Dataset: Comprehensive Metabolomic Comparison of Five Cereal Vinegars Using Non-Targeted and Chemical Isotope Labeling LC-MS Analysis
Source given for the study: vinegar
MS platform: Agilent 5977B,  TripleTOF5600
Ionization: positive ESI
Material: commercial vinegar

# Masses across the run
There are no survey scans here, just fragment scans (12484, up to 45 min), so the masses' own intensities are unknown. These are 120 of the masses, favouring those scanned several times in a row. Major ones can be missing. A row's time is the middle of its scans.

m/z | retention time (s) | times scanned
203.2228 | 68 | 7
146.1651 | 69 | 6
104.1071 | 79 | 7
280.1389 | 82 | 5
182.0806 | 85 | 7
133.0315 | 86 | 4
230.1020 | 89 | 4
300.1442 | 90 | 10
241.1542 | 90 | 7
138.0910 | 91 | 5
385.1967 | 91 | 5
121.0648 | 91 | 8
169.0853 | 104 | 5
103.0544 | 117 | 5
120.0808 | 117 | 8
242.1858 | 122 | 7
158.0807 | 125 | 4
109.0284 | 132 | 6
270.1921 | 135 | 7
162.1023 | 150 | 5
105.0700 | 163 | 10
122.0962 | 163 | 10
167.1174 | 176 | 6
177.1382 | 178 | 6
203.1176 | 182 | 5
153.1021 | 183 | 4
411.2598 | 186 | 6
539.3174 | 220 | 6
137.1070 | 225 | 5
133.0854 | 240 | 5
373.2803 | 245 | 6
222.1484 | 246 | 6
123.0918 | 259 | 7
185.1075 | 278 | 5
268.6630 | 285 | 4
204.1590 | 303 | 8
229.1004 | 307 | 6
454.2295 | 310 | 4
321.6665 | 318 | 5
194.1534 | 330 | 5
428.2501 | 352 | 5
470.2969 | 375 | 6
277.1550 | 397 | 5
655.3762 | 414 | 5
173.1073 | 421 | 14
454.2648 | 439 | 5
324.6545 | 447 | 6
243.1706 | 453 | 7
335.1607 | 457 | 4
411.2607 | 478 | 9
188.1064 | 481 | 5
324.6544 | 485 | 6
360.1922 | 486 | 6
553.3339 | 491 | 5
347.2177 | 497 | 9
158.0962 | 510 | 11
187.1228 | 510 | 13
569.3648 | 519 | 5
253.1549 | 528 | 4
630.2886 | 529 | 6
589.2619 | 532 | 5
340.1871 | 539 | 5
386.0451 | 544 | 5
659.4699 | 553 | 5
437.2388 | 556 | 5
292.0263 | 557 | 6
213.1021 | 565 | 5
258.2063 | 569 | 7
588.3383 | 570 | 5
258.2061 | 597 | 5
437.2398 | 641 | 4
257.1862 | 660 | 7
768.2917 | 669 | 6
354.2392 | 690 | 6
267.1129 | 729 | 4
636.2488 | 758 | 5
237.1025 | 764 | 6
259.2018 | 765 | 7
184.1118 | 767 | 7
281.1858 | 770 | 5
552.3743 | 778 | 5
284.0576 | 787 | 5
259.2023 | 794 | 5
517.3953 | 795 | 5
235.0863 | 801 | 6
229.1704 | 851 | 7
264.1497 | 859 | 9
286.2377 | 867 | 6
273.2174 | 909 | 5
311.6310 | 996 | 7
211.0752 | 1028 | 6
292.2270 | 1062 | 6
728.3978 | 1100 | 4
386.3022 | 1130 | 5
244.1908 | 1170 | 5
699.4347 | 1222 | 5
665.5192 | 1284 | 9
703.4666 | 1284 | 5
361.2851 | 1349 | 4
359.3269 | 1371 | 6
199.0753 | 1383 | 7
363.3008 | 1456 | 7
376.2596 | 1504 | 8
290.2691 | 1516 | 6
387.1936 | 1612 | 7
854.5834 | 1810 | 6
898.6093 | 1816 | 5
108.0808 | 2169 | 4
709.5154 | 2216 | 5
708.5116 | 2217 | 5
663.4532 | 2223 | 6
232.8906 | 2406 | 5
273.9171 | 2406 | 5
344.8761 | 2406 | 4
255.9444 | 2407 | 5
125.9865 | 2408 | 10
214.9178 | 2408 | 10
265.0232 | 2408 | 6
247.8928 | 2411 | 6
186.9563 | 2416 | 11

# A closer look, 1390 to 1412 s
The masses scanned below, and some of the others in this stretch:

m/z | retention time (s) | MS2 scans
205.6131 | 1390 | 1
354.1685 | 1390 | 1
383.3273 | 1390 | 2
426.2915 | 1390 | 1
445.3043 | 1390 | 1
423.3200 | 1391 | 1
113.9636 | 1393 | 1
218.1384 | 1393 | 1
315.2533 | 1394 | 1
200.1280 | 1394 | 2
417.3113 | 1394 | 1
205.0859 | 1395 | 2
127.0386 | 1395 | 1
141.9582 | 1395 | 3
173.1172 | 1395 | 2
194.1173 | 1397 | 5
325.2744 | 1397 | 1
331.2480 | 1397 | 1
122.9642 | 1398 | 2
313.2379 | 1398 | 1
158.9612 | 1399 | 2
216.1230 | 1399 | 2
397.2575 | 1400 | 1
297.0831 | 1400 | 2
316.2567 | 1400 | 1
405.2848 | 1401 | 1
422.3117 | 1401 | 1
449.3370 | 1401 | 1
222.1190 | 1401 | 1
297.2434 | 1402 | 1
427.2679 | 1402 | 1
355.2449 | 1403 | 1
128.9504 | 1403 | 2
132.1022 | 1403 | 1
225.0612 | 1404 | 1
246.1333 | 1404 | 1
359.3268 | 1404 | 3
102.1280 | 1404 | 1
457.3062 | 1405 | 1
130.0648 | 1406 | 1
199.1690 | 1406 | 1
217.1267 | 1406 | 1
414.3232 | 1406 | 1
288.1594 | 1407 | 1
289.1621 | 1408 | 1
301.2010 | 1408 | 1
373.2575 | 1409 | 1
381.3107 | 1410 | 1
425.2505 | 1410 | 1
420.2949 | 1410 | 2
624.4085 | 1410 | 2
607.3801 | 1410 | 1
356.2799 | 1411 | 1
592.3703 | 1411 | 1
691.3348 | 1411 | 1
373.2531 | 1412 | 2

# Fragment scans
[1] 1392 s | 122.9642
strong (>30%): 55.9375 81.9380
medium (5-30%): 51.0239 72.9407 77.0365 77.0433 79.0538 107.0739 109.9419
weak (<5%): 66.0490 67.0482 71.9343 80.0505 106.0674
Reads as inorganic or metal-containing ion.

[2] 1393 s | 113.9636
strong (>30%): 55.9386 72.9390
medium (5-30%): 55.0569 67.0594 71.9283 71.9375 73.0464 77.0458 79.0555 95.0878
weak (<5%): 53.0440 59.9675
Reads as inorganic or metal-containing ion.

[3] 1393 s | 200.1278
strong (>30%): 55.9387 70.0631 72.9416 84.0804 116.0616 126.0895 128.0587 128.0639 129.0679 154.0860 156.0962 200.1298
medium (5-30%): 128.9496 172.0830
Best ion formula, uncertain: C10H18NO3+. Some main peaks are unassigned, so the spectrum may be mixed.

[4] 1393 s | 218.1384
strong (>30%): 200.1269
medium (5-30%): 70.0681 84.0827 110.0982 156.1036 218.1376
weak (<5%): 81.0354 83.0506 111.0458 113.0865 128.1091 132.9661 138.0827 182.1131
Best ion formula, uncertain: C10H20NO4+. This ion alone may not settle the call.
Peaks: m/z 218.1376 C10H20NO4+ precursor | m/z 200.1269 C10H18NO3+ (loss of H2O)

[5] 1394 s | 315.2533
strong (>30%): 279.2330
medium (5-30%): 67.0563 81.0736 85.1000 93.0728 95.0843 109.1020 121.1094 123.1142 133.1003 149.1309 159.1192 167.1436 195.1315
Best ion formula, uncertain: C18H35O4+. The call may need more than this one scan.
Peaks: m/z 279.2330 C18H31O2+ (loss of 2 H2O) | m/z 167.1436 C11H19O+ | m/z 133.1003 C10H13+ | m/z 109.1020 C8H13+ | m/z 85.1000 C6H13+

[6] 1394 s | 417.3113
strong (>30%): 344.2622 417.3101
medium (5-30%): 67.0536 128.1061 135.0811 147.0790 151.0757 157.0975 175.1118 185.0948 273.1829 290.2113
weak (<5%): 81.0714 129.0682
Best ion formula, uncertain: C25H41N2O3+.
Peaks: m/z 417.3101 C25H41N2O3+ precursor | m/z 290.2113 C18H28NO2+ | m/z 273.1829 C18H25O2+ | m/z 185.0948 C13H13O+ | m/z 175.1118 C12H15O+ | m/z 157.0975 C7H13N2O2+ | m/z 151.0757 C9H11O2+ | m/z 135.0811 C9H11O+ | m/z 128.1061 C7H14NO+ | m/z 67.0536 C5H7+

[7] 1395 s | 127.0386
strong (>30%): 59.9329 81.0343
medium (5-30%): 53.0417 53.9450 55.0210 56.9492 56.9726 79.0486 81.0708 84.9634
Best ion formula, uncertain: C6H7O3+. Some main peaks are unassigned, so the spectrum may be mixed.

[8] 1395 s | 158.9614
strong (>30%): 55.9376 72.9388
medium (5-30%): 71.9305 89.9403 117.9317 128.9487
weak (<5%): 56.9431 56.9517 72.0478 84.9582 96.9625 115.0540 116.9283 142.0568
Reads as salt cluster ion.

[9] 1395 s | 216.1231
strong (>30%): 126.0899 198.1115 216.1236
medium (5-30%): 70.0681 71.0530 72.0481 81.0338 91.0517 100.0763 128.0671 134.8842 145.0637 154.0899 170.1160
Best ion formula, uncertain: C10H18NO4+. The call may need more than this one scan.

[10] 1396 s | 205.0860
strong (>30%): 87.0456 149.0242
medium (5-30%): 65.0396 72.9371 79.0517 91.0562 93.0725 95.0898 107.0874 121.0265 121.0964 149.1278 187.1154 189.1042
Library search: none. No formula scored well. Mass differences fit C4H8 to 149.0242. By mass alone: 65.0396 C5H5+.

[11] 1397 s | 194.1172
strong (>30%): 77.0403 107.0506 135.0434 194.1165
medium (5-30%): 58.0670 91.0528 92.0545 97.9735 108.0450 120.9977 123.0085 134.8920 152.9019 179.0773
Best ion formula, uncertain: C11H16NO2+. The call may need more than this one scan.

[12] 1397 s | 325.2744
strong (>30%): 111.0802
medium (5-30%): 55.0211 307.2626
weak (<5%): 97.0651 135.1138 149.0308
Best ion formula, uncertain: C20H37O3+.
Peaks: m/z 307.2626 C20H35O2+ (loss of H2O) | m/z 111.0802 C7H11O+

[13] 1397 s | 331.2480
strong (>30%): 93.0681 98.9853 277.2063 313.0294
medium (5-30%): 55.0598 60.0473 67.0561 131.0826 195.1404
Best ion formula, uncertain: C18H35O5+. This ion alone may not settle the call. Some main peaks are unassigned, so the spectrum may be mixed.

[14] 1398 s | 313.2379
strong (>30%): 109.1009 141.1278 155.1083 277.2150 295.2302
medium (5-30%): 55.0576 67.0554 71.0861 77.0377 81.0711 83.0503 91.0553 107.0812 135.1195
Likely formula C18H32O4 ([M+H]+, ion C18H33O4+).
Peaks: m/z 277.2150 C18H29O2+ (loss of 2 H2O) | m/z 141.1278 C9H17O+ | m/z 109.1009 C8H13+ | m/z 91.0553 C7H7+ | m/z 83.0503 C5H7O+ | m/z 81.0711 C6H9+ | m/z 77.0377 C6H5+ | m/z 71.0861 C5H11+ | m/z 67.0554 C5H7+

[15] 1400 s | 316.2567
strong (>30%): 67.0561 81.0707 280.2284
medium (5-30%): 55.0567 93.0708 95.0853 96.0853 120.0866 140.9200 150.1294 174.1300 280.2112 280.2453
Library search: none. No formula scored well. By mass alone: 95.0853 C7H11+, 93.0708 C7H9+, 81.0707 C6H9+.

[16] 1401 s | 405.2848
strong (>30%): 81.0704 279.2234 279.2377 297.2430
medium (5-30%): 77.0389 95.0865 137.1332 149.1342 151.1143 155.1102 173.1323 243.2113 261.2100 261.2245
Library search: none. No formula scored well. By mass alone: 173.1323 C13H17+, 137.1332 C10H17+, 95.0865 C7H11+, 81.0704 C6H9+, 77.0389 C6H5+.

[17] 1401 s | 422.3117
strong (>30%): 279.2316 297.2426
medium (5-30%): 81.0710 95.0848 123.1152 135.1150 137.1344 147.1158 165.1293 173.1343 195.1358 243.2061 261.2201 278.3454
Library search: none. No formula scored well. By mass alone: 81.0710 C6H9+.

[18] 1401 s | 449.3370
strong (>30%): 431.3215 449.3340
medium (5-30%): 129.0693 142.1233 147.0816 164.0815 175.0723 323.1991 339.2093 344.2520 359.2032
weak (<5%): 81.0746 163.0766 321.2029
Best ion formula, uncertain: C26H45N2O4+.

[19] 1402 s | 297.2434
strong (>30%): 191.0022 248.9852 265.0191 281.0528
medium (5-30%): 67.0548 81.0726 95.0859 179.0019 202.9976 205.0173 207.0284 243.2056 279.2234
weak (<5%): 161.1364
Reads as siloxane background ion.

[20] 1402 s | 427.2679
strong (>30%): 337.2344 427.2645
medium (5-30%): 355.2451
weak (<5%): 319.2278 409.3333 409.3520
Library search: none. Tentative formulas, best first: C21H40NaO7+, score 0.09.

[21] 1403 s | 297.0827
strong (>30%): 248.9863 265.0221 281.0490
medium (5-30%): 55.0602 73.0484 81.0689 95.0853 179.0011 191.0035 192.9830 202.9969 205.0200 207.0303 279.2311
Reads as siloxane background ion.

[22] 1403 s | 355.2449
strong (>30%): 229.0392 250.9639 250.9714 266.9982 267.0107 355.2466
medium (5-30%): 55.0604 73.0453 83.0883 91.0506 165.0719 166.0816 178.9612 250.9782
Best ion formula, uncertain: C20H35O5+. A better scan would help confirm this.

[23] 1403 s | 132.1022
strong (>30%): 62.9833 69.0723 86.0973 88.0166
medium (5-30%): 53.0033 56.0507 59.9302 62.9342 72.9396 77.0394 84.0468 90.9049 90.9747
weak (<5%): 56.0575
Likely formula C6H13NO2 ([M+H]+, ion C6H14NO2+). Some main peaks are unassigned, so the spectrum may be mixed.

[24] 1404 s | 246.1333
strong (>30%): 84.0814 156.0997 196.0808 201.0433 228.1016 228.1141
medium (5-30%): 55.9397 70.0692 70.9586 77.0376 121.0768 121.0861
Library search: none. No formula scored well. Mass differences fit C6H10O5 to 84.0814. By mass alone: 121.0861 C5H13O3+, 84.0814 C5H10N+.

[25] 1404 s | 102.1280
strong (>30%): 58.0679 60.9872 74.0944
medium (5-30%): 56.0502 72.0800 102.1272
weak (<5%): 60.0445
Best ion formula, uncertain: C6H16N+. The call may need more than this one scan. Some main peaks are unassigned, so the spectrum may be mixed.

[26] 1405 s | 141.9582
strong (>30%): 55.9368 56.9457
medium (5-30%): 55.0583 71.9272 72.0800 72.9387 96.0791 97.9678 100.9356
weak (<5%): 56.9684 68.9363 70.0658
Reads as inorganic or metal-containing ion.

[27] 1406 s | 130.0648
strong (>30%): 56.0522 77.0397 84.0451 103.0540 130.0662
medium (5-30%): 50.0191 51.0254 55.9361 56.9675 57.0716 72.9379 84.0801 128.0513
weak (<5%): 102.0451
The ion is C9H8N+.

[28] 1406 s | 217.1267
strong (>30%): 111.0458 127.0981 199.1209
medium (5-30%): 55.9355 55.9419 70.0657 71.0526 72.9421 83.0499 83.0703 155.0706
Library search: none. No formula scored well. By mass alone: 83.0499 C5H7O+.

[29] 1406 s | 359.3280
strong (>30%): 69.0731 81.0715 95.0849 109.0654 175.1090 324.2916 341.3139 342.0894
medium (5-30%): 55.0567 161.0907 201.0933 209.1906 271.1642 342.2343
Likely formula C20H42N2O3 ([M+H]+, ion C20H43N2O3+). A better scan would help confirm this.
Structure candidates for C20H42N2O3 [M+H]+, most likely first: 0.08 NCCCCNC(=O)CCCCCCCCC(O)CCCCCCO (in silico) | 0.07 NCCCCNC(=O)CCCCCCCC(O)CCCCCCCO (in silico) | 0.85 something else
Peaks: m/z 341.3139 C20H41N2O2+ (loss of H2O) | m/z 324.2916 C20H38NO2+ (loss of H2O + NH3) | m/z 175.1090 C7H15N2O3+ | m/z 109.0654 C7H9O+ | m/z 95.0849 C7H11+

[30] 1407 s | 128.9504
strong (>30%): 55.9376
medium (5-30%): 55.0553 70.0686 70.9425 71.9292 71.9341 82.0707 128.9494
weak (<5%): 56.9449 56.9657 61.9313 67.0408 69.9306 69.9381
Reads as inorganic or metal-containing ion.

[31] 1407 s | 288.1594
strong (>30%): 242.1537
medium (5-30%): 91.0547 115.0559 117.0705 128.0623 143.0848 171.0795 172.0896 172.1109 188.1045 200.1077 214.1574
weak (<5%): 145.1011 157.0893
The ion is C17H22NO3+. Class: Carboxylic acids and derivatives.
Peaks: m/z 242.1537 C16H20NO+ (loss of CH2O2) | m/z 200.1077 C13H14NO+ (loss of C4H8O2) | m/z 172.1109 C12H14N+ | m/z 171.0795 C12H11O+ | m/z 145.1011 C11H13+ | m/z 143.0848 C11H11+ | m/z 128.0623 C10H8+• | m/z 117.0705 C9H9+ | m/z 91.0547 C7H7+

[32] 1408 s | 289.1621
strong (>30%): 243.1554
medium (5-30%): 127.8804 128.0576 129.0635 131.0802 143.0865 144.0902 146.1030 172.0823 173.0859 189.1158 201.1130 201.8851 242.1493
The ion is C17H22NO3+. The selected precursor is its M+1 isotope peak.

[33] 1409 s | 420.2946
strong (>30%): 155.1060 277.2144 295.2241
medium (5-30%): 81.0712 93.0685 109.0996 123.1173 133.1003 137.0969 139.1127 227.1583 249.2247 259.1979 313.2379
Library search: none. No formula scored well. By mass alone: 139.1127 C9H15O+, 137.0969 C9H13O+, 123.1173 C9H15+.

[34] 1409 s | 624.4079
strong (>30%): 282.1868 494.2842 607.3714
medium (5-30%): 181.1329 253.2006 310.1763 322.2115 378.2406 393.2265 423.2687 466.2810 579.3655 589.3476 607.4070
Best ion formula, uncertain: C30H54N7O7+. This ion alone may not settle the call.
Peaks: m/z 607.4070 C30H53N7O6+• | m/z 579.3655 C29H49N5O7+• | m/z 494.2842 C25H40N3O7+ | m/z 378.2406 C20H32N3O4+ | m/z 322.2115 C17H28N3O3+ | m/z 181.1329 C10H17N2O+

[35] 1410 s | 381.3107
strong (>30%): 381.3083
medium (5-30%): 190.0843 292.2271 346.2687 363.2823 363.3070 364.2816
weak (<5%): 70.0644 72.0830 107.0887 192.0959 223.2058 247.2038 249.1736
Likely formula C22H40N2O3 ([M+H]+, ion C22H41N2O3+).

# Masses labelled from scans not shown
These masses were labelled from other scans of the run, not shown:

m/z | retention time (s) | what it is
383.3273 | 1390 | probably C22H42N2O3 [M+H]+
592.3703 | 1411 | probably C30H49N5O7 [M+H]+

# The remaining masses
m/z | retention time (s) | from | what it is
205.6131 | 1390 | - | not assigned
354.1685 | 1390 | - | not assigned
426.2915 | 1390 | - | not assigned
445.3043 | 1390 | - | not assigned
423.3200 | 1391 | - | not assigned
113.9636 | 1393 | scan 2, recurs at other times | probably an inorganic or metal-containing ion (perhaps background, or a peak's tail)
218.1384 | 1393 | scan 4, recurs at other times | tentatively C10H20NO4+ (perhaps background, or a peak's tail)
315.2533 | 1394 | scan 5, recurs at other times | tentatively C18H35O4+ (perhaps background, or a peak's tail)
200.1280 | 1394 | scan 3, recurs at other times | tentatively C10H18NO3+ (the spectrum may be mixed) (perhaps background, or a peak's tail)
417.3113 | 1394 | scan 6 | tentatively C25H41N2O3+
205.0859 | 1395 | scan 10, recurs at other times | not assigned (perhaps background, or a peak's tail)
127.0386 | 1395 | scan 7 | tentatively C6H7O3+ (the spectrum may be mixed)
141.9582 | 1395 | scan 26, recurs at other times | probably an inorganic or metal-containing ion (perhaps background, or a peak's tail)
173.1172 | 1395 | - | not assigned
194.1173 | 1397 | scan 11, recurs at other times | tentatively C11H16NO2+ (perhaps background, or a peak's tail)
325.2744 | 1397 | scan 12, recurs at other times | tentatively C20H37O3+ (perhaps background, or a peak's tail)
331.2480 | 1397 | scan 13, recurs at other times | tentatively C18H35O5+ (the spectrum may be mixed) (perhaps background, or a peak's tail)
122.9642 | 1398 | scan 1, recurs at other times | probably an inorganic or metal-containing ion (perhaps background, or a peak's tail)
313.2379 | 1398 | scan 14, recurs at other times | probably C18H32O4 [M+H]+ (perhaps background, or a peak's tail)
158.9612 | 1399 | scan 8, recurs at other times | probably a salt cluster ion (perhaps background, or a peak's tail)
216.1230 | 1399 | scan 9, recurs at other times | tentatively C10H18NO4+ (perhaps background, or a peak's tail)
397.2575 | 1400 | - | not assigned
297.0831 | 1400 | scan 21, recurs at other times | probably a siloxane background ion (perhaps background, or a peak's tail)
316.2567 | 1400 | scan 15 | not assigned
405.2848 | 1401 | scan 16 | not assigned
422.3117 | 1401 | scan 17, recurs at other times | not assigned (perhaps background, or a peak's tail)
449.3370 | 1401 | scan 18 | tentatively C26H45N2O4+
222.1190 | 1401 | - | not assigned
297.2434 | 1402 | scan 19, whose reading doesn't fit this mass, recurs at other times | not assigned (perhaps background, or a peak's tail)
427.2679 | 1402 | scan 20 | not assigned
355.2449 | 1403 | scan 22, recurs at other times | tentatively C20H35O5+ (perhaps background, or a peak's tail)
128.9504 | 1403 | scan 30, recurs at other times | probably an inorganic or metal-containing ion (perhaps background, or a peak's tail)
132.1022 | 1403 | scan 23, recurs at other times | probably C6H13NO2 [M+H]+ (the spectrum may be mixed) (perhaps background, or a peak's tail)
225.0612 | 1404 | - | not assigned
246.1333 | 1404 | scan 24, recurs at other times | not assigned (perhaps background, or a peak's tail)
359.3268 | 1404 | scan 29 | probably C20H42N2O3 [M+H]+
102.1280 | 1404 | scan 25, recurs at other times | tentatively C6H16N+ (the spectrum may be mixed) (perhaps background, or a peak's tail)
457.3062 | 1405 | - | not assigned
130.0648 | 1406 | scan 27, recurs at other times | probably C9H8N+ (perhaps background, or a peak's tail)
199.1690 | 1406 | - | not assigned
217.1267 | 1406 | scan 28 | not assigned
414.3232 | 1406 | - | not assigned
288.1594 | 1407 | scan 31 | C17H22NO3+
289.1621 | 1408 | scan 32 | perhaps an isotope peak of C17H22NO3+
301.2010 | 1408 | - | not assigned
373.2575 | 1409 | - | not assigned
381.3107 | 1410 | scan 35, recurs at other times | probably C22H40N2O3 [M+H]+ (perhaps background, or a peak's tail)
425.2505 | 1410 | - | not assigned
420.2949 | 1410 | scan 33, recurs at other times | not assigned (perhaps background, or a peak's tail)
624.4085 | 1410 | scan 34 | tentatively C30H54N7O7+
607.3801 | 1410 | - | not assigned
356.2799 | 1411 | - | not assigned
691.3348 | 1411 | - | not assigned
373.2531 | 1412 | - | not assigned